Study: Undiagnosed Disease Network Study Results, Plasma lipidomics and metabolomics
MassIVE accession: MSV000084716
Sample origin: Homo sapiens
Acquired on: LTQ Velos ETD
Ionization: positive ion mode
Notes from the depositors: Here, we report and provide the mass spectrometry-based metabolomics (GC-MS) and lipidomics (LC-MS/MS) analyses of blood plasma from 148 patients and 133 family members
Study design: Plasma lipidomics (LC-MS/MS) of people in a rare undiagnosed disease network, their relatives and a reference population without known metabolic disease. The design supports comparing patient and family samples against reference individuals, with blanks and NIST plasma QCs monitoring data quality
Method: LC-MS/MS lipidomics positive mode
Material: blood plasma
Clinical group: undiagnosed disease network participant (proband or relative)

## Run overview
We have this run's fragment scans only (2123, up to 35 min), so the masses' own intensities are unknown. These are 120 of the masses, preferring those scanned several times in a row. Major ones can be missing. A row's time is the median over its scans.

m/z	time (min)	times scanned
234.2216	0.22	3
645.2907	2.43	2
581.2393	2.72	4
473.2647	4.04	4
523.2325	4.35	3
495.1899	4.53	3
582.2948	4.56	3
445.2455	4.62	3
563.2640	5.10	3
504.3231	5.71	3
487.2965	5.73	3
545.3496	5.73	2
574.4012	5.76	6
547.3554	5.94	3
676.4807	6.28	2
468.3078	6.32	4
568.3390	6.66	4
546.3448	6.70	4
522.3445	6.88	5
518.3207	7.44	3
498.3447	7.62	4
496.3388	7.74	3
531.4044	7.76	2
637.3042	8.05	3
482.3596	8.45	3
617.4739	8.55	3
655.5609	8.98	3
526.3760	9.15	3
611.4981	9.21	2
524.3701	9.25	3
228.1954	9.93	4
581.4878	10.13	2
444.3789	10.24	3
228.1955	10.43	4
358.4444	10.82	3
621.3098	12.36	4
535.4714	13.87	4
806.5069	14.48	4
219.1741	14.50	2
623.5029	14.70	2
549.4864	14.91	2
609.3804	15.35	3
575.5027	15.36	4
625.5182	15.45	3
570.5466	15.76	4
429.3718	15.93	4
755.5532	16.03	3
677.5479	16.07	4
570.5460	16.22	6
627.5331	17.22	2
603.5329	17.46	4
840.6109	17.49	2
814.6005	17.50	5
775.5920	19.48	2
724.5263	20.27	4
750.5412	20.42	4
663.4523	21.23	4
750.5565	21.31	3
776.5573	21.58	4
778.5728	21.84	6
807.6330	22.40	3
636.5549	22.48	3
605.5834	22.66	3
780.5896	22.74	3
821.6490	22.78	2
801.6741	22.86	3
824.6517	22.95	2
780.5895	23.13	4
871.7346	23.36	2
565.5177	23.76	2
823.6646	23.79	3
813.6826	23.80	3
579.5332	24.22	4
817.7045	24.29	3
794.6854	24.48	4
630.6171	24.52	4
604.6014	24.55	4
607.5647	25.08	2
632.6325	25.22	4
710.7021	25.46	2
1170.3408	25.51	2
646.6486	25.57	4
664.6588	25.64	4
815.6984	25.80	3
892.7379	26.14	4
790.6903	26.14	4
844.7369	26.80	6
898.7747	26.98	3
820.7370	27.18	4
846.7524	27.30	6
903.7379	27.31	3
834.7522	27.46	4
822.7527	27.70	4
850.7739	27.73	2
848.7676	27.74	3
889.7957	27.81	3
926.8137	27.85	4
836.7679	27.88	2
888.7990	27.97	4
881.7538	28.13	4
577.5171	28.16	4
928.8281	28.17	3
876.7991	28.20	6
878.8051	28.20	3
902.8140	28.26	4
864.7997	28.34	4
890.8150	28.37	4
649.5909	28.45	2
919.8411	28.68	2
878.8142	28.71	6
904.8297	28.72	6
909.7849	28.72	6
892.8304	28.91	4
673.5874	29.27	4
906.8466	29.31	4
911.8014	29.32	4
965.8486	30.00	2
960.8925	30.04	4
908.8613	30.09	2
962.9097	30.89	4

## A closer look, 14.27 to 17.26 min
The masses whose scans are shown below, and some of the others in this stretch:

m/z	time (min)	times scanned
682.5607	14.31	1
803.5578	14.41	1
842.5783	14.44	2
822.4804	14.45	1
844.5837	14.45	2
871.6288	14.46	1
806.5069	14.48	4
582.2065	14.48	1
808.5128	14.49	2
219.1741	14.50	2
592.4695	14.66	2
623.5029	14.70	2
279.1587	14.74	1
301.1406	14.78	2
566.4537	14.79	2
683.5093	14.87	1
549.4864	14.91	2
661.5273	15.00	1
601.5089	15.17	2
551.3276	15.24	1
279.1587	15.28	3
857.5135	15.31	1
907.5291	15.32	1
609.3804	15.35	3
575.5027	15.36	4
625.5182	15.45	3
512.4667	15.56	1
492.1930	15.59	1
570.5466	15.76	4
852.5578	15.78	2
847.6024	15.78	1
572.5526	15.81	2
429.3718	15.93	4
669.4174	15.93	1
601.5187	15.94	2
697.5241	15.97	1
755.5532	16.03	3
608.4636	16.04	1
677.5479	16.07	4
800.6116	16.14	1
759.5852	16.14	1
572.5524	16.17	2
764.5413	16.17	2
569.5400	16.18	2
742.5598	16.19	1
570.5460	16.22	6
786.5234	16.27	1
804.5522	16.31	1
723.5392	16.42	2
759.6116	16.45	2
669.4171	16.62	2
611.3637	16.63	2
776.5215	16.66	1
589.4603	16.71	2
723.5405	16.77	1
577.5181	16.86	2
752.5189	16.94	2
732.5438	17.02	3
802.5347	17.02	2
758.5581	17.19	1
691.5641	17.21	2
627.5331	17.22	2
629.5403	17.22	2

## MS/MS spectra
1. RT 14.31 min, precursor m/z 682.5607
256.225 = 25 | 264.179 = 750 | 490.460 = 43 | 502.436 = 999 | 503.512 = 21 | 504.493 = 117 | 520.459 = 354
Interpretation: The ion is C40H76NO7+. A better scan would help confirm this.

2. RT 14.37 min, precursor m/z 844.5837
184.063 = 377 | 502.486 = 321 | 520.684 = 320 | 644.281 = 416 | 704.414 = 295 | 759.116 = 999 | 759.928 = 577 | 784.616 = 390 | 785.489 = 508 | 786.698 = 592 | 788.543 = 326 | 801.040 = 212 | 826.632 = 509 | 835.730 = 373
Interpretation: Best ion formula, uncertain: C49H83NO8P+. Much of the strong signal is not assigned to this ion.

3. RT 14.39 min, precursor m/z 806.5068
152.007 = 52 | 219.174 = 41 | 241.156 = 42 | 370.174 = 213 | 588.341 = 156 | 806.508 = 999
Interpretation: Tentatively CC(C)Cc1cc(Cn2c(=O)n(Cc3cc(CC(C)C)c(O)c(C(C)(C)C)c3)c(=O)n(Cc3cc(CC(C)C)c(O)c(C(C)(C)C)c3)c2=O)cc(C(C)(C)C)c1O or a related isomer (C48H69N3O6, [M+Na]+). Confidence 0.51. Likely class: Benzene and substituted derivatives.
Peaks:
m/z 806.508 C48H69N3NaO6+ precursor
m/z 370.174 C18H25N3NaO4+
m/z 241.156 C15H22NaO+
m/z 219.174 C15H23O+
m/z 152.007 C3H3N3NaO3+

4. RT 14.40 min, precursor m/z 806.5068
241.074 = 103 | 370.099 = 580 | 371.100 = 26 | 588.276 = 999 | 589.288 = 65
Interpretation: Best ion formula, uncertain: C48H69N3NaO6+. A better scan would help confirm this.

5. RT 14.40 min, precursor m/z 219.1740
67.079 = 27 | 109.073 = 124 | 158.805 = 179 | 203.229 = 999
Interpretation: Best ion formula, uncertain: C15H23O+. A better scan would help confirm this. Much of the strong signal is not assigned to this ion.

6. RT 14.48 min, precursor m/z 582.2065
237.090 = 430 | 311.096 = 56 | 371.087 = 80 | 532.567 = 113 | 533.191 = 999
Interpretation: Ranked ion formulas (unconfirmed): C25H38NNaO11P+ 0.17.

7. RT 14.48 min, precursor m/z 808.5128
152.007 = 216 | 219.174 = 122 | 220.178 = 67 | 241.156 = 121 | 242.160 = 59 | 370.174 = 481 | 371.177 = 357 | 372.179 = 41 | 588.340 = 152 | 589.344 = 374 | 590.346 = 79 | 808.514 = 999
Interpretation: Best ion formula, uncertain: C48H69N3NaO6+. The selected precursor is its M+2 isotope peak. Confidence 0.70.

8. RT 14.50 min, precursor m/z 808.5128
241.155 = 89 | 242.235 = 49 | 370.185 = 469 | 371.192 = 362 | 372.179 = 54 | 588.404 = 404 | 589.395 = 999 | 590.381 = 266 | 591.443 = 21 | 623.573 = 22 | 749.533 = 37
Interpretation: Best ion formula, uncertain: C48H69N3NaO6+. The selected precursor is its M+2 isotope peak. Confidence 0.70.

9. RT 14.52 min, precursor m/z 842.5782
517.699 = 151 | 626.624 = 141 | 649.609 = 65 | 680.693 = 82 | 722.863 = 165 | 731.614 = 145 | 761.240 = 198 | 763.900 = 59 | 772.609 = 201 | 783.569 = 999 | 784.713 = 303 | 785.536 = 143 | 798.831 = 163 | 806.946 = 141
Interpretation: Best ion formula, uncertain: C50H76N5O6+. This ion alone may not settle the call.

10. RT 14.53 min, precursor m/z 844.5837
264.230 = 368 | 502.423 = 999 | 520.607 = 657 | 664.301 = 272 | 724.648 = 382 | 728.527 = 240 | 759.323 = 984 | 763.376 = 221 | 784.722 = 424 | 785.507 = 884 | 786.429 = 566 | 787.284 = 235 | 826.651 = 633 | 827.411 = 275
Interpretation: Best ion formula, uncertain: C49H83NO8P+. A better scan would help confirm this.

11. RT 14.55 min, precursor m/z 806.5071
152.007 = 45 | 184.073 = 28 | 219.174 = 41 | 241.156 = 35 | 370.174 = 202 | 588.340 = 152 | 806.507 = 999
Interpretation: Tentatively CC(C)Cc1cc(Cn2c(=O)n(Cc3cc(CC(C)C)c(O)c(C(C)(C)C)c3)c(=O)n(Cc3cc(CC(C)C)c(O)c(C(C)(C)C)c3)c2=O)cc(C(C)(C)C)c1O or a related isomer (C48H69N3O6, [M+Na]+). Confidence 0.51. Likely class: Benzene and substituted derivatives.
Peaks:
m/z 806.507 C48H69N3NaO6+ precursor
m/z 588.340 C33H47N3NaO5+
m/z 370.174 C18H25N3NaO4+
m/z 241.156 C15H22NaO+
m/z 219.174 C15H23O+
m/z 152.007 C3H3N3NaO3+

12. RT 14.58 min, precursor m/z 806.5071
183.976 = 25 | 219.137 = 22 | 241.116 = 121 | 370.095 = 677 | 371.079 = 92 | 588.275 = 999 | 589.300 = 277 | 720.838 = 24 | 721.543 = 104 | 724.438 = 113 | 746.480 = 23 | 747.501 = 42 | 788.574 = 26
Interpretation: Best ion formula, uncertain: C48H69N3NaO6+. A better scan would help confirm this.

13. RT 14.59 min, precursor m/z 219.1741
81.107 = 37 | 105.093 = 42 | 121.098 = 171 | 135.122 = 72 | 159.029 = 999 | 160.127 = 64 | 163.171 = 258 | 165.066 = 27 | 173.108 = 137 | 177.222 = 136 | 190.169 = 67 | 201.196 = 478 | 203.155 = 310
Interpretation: Best ion formula, uncertain: C15H23O+. A better scan would help confirm this. Much of the strong signal is not assigned to this ion.

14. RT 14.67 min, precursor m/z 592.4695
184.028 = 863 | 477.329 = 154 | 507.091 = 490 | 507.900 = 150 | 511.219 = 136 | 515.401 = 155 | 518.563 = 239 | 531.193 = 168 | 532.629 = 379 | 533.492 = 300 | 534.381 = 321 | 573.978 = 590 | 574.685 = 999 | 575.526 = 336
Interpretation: The ion is C32H67NO6P+. A better scan would help confirm this. Much of the strong signal is not assigned to this ion.

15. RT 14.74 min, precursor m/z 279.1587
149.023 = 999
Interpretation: Ion C16H23O4+, likely [M+H]+ of C16H22O4; structure open. Confidence 0.77.
Peaks:
m/z 149.023 C8H5O3+ (loss of C8H18O)
Candidates for C16H22O4 [M+H]+, with the chance of each:
Dibutyl phthalate, CCCCOC(=O)c1ccccc1C(=O)OCCCC: 0.29
Diisobutyl phthalate, CC(C)COC(=O)c1ccccc1C(=O)OCC(C)C: 0.08
Octyl hydrogen phthalate, CCCCCCCCOC(=O)c1ccccc1C(=O)O: 0.06
none of these: 0.57

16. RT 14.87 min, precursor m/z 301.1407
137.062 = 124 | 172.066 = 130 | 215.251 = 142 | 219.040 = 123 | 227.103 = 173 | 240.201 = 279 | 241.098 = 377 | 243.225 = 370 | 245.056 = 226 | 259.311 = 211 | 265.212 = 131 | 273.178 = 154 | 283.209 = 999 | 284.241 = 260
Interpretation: Best ion formula, uncertain: C16H22NaO4+. A better scan would help confirm this. Much of the strong signal is not assigned to this ion.

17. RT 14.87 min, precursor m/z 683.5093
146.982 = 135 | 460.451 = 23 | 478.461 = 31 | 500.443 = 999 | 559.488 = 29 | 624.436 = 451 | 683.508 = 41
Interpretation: Ion C36H73N2NaO6P+, likely [M+Na]+ of C36H73N2O6P; structure open. Confidence 0.97. Likely class: Sphingolipids.
Peaks:
m/z 683.508 C36H73N2NaO6P+ precursor
m/z 624.436 C33H64NNaO6P+ (loss of C3H9N)
m/z 500.443 C31H59NNaO2+ (loss of C5H14NO4P)
m/z 146.982 C2H5NaO4P+

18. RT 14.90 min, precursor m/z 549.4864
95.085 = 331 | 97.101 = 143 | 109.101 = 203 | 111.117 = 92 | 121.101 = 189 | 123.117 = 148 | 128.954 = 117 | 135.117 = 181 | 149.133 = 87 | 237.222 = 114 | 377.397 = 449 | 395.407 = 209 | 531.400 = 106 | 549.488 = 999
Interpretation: The ion is C35H65O4+. Confidence 0.99.
Peaks:
m/z 549.488 C35H65O4+ precursor
m/z 149.133 C11H17+
m/z 135.117 C10H15+
m/z 123.117 C9H15+
m/z 121.101 C9H13+
m/z 111.117 C8H15+
m/z 109.101 C8H13+
m/z 97.101 C7H13+
m/z 95.085 C7H11+

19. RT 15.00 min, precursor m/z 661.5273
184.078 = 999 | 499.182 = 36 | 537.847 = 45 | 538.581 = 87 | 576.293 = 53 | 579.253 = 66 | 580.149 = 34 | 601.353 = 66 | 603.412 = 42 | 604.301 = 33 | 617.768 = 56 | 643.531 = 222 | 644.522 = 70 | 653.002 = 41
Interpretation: Best ion formula, uncertain: C36H74N2O6P+. Much of the strong signal is not assigned to this ion.

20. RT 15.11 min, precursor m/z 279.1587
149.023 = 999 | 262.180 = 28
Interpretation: Ion C16H23O4+, likely [M+H]+ of C16H22O4; structure open. Confidence 0.82. Likely class: Benzene and substituted derivatives.
Peaks:
m/z 149.023 C8H5O3+ (loss of C8H18O)
Candidates for C16H22O4 [M+H]+, with the chance of each:
Dibutyl phthalate, CCCCOC(=O)c1ccccc1C(=O)OCCCC: 0.29
Diisobutyl phthalate, CC(C)COC(=O)c1ccccc1C(=O)OCC(C)C: 0.09
Octyl hydrogen phthalate, CCCCCCCCOC(=O)c1ccccc1C(=O)O: 0.06
none of these: 0.56

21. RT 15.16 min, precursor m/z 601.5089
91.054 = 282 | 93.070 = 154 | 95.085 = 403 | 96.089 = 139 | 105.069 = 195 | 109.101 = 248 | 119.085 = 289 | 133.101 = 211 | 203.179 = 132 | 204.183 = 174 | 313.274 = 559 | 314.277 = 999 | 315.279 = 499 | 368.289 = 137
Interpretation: Fragments with one fitting formula: 133.101 C10H13+, 119.085 C9H11+, 109.101 C8H13+, 105.069 C8H9+, 95.085 C7H11+, 93.070 C7H9+, 91.054 C7H7+. Commonly read as 91.054 (benzyl or tropylium), though other structures fit.

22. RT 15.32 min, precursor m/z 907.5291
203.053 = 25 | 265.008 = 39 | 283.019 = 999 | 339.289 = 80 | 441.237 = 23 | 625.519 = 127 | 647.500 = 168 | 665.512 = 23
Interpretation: Ion C47H81NaO13P+, likely [M+Na]+ of C47H81O13P; structure open. Confidence 0.98.
Peaks:
m/z 625.519 C41H69O4+
m/z 339.289 C21H39O3+
m/z 283.019 C6H13NaO9P+

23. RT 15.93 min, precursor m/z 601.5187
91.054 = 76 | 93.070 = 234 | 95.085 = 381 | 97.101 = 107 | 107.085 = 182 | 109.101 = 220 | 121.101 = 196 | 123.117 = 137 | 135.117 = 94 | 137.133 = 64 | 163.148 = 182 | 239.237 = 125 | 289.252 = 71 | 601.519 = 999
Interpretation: Ion C39H69O4+, likely [M+H-H2O]+ of C39H70O5; structure open. Confidence 0.96. Likely class: Glycerolipids.
Peaks:
m/z 601.519 C39H69O4+ precursor
m/z 289.252 C20H33O+
m/z 239.237 C16H31O+
m/z 163.148 C12H19+
m/z 137.133 C10H17+
m/z 135.117 C10H15+
m/z 123.117 C9H15+
m/z 121.101 C9H13+
m/z 109.101 C8H13+
m/z 107.085 C8H11+
m/z 97.101 C7H13+
m/z 95.085 C7H11+
m/z 93.070 C7H9+
m/z 91.054 C7H7+

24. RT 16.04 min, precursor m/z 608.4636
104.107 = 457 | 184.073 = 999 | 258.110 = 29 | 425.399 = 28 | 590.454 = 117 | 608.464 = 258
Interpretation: LPC 24:0, C32H66NO7P, [M+H]+; lysophosphatidylcholine by its class-specific fragments.
Peaks:
m/z 608.464 C32H67NO7P+ precursor
m/z 590.454 C32H65NO6P+ (loss of H2O)
m/z 184.073 C5H15NO4P+
m/z 104.107 C5H14NO+

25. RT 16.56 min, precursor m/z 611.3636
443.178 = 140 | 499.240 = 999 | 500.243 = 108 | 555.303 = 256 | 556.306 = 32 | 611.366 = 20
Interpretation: Best ion formula, uncertain: C40H52O3P+. Confidence 0.66. Likely class: Benzene and substituted derivatives.
Peaks:
m/z 611.366 C40H52O3P+ precursor
m/z 555.303 C36H44O3P+ (loss of C4H8)
m/z 499.240 C32H36O3P+ (loss of C8H16)
m/z 443.178 C28H28O3P+ (loss of C12H24)
Candidates for C40H51O3P [M+H]+, with the chance of each:
CC(C)(C)c1ccc(OP(Oc2ccc(-c3ccccc3)cc2)Oc2ccc(C(C)(C)C)cc2C(C)(C)C)c(C(C)(C)C)c1 (in silico): 0.10
none of these: 0.90

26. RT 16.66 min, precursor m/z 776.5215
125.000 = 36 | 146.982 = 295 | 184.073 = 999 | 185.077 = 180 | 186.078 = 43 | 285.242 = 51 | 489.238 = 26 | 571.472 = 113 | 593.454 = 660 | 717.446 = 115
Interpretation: The ion is C42H76NNaO8P+. Confidence 0.93. Likely class: Glycerophospholipids.
Peaks:
m/z 717.446 C39H67NaO8P+ (loss of C3H9N)
m/z 571.472 C37H63O4+
m/z 285.242 C17H33O3+
m/z 146.982 C2H5NaO4P+

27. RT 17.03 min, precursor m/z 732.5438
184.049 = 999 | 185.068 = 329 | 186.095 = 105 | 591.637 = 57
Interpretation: Best ion formula, uncertain: C40H77NO8P+. The selected precursor is its M+2 isotope peak. Confidence 0.67.

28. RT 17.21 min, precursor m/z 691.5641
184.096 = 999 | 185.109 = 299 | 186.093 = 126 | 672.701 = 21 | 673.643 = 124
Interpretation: Reads as inorganic or metal-containing ion. A better scan would help confirm this. Confidence 0.78.

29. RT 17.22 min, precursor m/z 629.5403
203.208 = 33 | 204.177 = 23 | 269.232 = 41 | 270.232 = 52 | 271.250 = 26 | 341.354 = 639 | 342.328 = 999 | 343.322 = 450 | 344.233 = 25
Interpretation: Best ion formula, uncertain: C41H71O4+. The selected precursor is its M+2 isotope peak.

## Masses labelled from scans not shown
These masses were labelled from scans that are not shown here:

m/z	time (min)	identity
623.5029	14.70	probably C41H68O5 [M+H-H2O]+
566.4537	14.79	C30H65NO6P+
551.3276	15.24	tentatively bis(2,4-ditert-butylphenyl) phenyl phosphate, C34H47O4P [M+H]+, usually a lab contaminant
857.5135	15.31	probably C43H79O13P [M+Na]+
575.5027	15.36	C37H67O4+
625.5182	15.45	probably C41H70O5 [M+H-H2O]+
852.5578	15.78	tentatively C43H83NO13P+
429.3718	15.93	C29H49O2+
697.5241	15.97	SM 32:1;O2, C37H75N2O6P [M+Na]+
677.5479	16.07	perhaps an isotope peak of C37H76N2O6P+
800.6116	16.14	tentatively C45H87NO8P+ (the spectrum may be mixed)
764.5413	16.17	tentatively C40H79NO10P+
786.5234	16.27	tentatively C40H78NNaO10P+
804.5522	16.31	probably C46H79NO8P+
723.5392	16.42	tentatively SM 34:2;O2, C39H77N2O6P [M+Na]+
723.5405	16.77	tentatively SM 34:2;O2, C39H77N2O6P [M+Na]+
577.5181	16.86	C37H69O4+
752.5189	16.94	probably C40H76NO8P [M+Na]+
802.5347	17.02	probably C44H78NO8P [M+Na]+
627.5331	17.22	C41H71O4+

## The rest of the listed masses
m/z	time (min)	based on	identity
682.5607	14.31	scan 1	probably C40H76NO7+
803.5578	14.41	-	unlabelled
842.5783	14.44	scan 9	tentatively C50H76N5O6+
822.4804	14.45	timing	probably [M+K]+ of the molecule that gives 806.5069 (C48H69N3O6), usually a lab contaminant
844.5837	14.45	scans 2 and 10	tentatively C49H83NO8P+ (the spectrum may be mixed)
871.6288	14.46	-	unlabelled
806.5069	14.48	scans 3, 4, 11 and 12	tentatively CC(C)Cc1cc(Cn2c(=O)n(Cc3cc(CC(C)C)c(O)c(C(C)(C)C)c3)c(=O)n(Cc3cc(CC(C)C)c(O)c(C(C)(C)C)c3)c2=O)cc(C(C)(C)C)c1O or an isomer, C48H69N3O6 [M+Na]+, usually a lab contaminant
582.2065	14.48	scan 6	unlabelled
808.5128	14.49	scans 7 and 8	perhaps an isotope peak of C48H69N3NaO6+
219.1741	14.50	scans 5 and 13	tentatively C15H23O+ (the spectrum may be mixed)
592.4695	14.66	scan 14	probably C32H67NO6P+ (the spectrum may be mixed)
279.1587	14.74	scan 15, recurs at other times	probably C16H22O4 [M+H]+ (perhaps background, or a peak's tail)
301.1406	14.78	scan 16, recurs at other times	tentatively C16H22NaO4+ (the spectrum may be mixed) (perhaps background, or a peak's tail)
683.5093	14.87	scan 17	probably C36H73N2O6P [M+Na]+
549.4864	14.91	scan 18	C35H65O4+
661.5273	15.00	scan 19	tentatively C36H74N2O6P+ (the spectrum may be mixed)
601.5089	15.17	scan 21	unlabelled
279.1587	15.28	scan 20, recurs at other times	probably C16H22O4 [M+H]+ (perhaps background, or a peak's tail)
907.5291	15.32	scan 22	probably C47H81O13P [M+Na]+
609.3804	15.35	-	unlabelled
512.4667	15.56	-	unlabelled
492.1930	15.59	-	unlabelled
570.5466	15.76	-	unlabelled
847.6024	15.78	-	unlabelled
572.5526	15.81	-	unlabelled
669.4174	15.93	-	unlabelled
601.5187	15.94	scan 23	probably C39H70O5 [M+H-H2O]+
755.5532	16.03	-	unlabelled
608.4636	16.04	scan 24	LPC 24:0, C32H66NO7P [M+H]+
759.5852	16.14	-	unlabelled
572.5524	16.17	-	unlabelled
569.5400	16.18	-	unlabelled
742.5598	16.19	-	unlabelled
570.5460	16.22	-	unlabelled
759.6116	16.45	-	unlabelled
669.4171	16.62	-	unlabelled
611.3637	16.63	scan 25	tentatively C40H52O3P+
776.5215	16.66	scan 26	C42H76NNaO8P+
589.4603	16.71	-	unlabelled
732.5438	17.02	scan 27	perhaps an isotope peak of C40H77NO8P+
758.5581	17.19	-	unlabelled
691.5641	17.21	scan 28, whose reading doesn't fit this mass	unlabelled
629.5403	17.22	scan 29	perhaps an isotope peak of C41H71O4+

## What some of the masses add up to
- At 14.48 min, 2 masses probably come from one molecule, tentatively CC(C)Cc1cc(Cn2c(=O)n(Cc3cc(CC(C)C)c(O)c(C(C)(C)C)c3)c(=O)n(Cc3cc(CC(C)C)c(O)c(C(C)(C)C)c3)c2=O)cc(C(C)(C)C)c1O or an isomer (C48H69N3O6), usually a lab contaminant: 806.5069 [M+Na]+ and 822.4804 [M+K]+.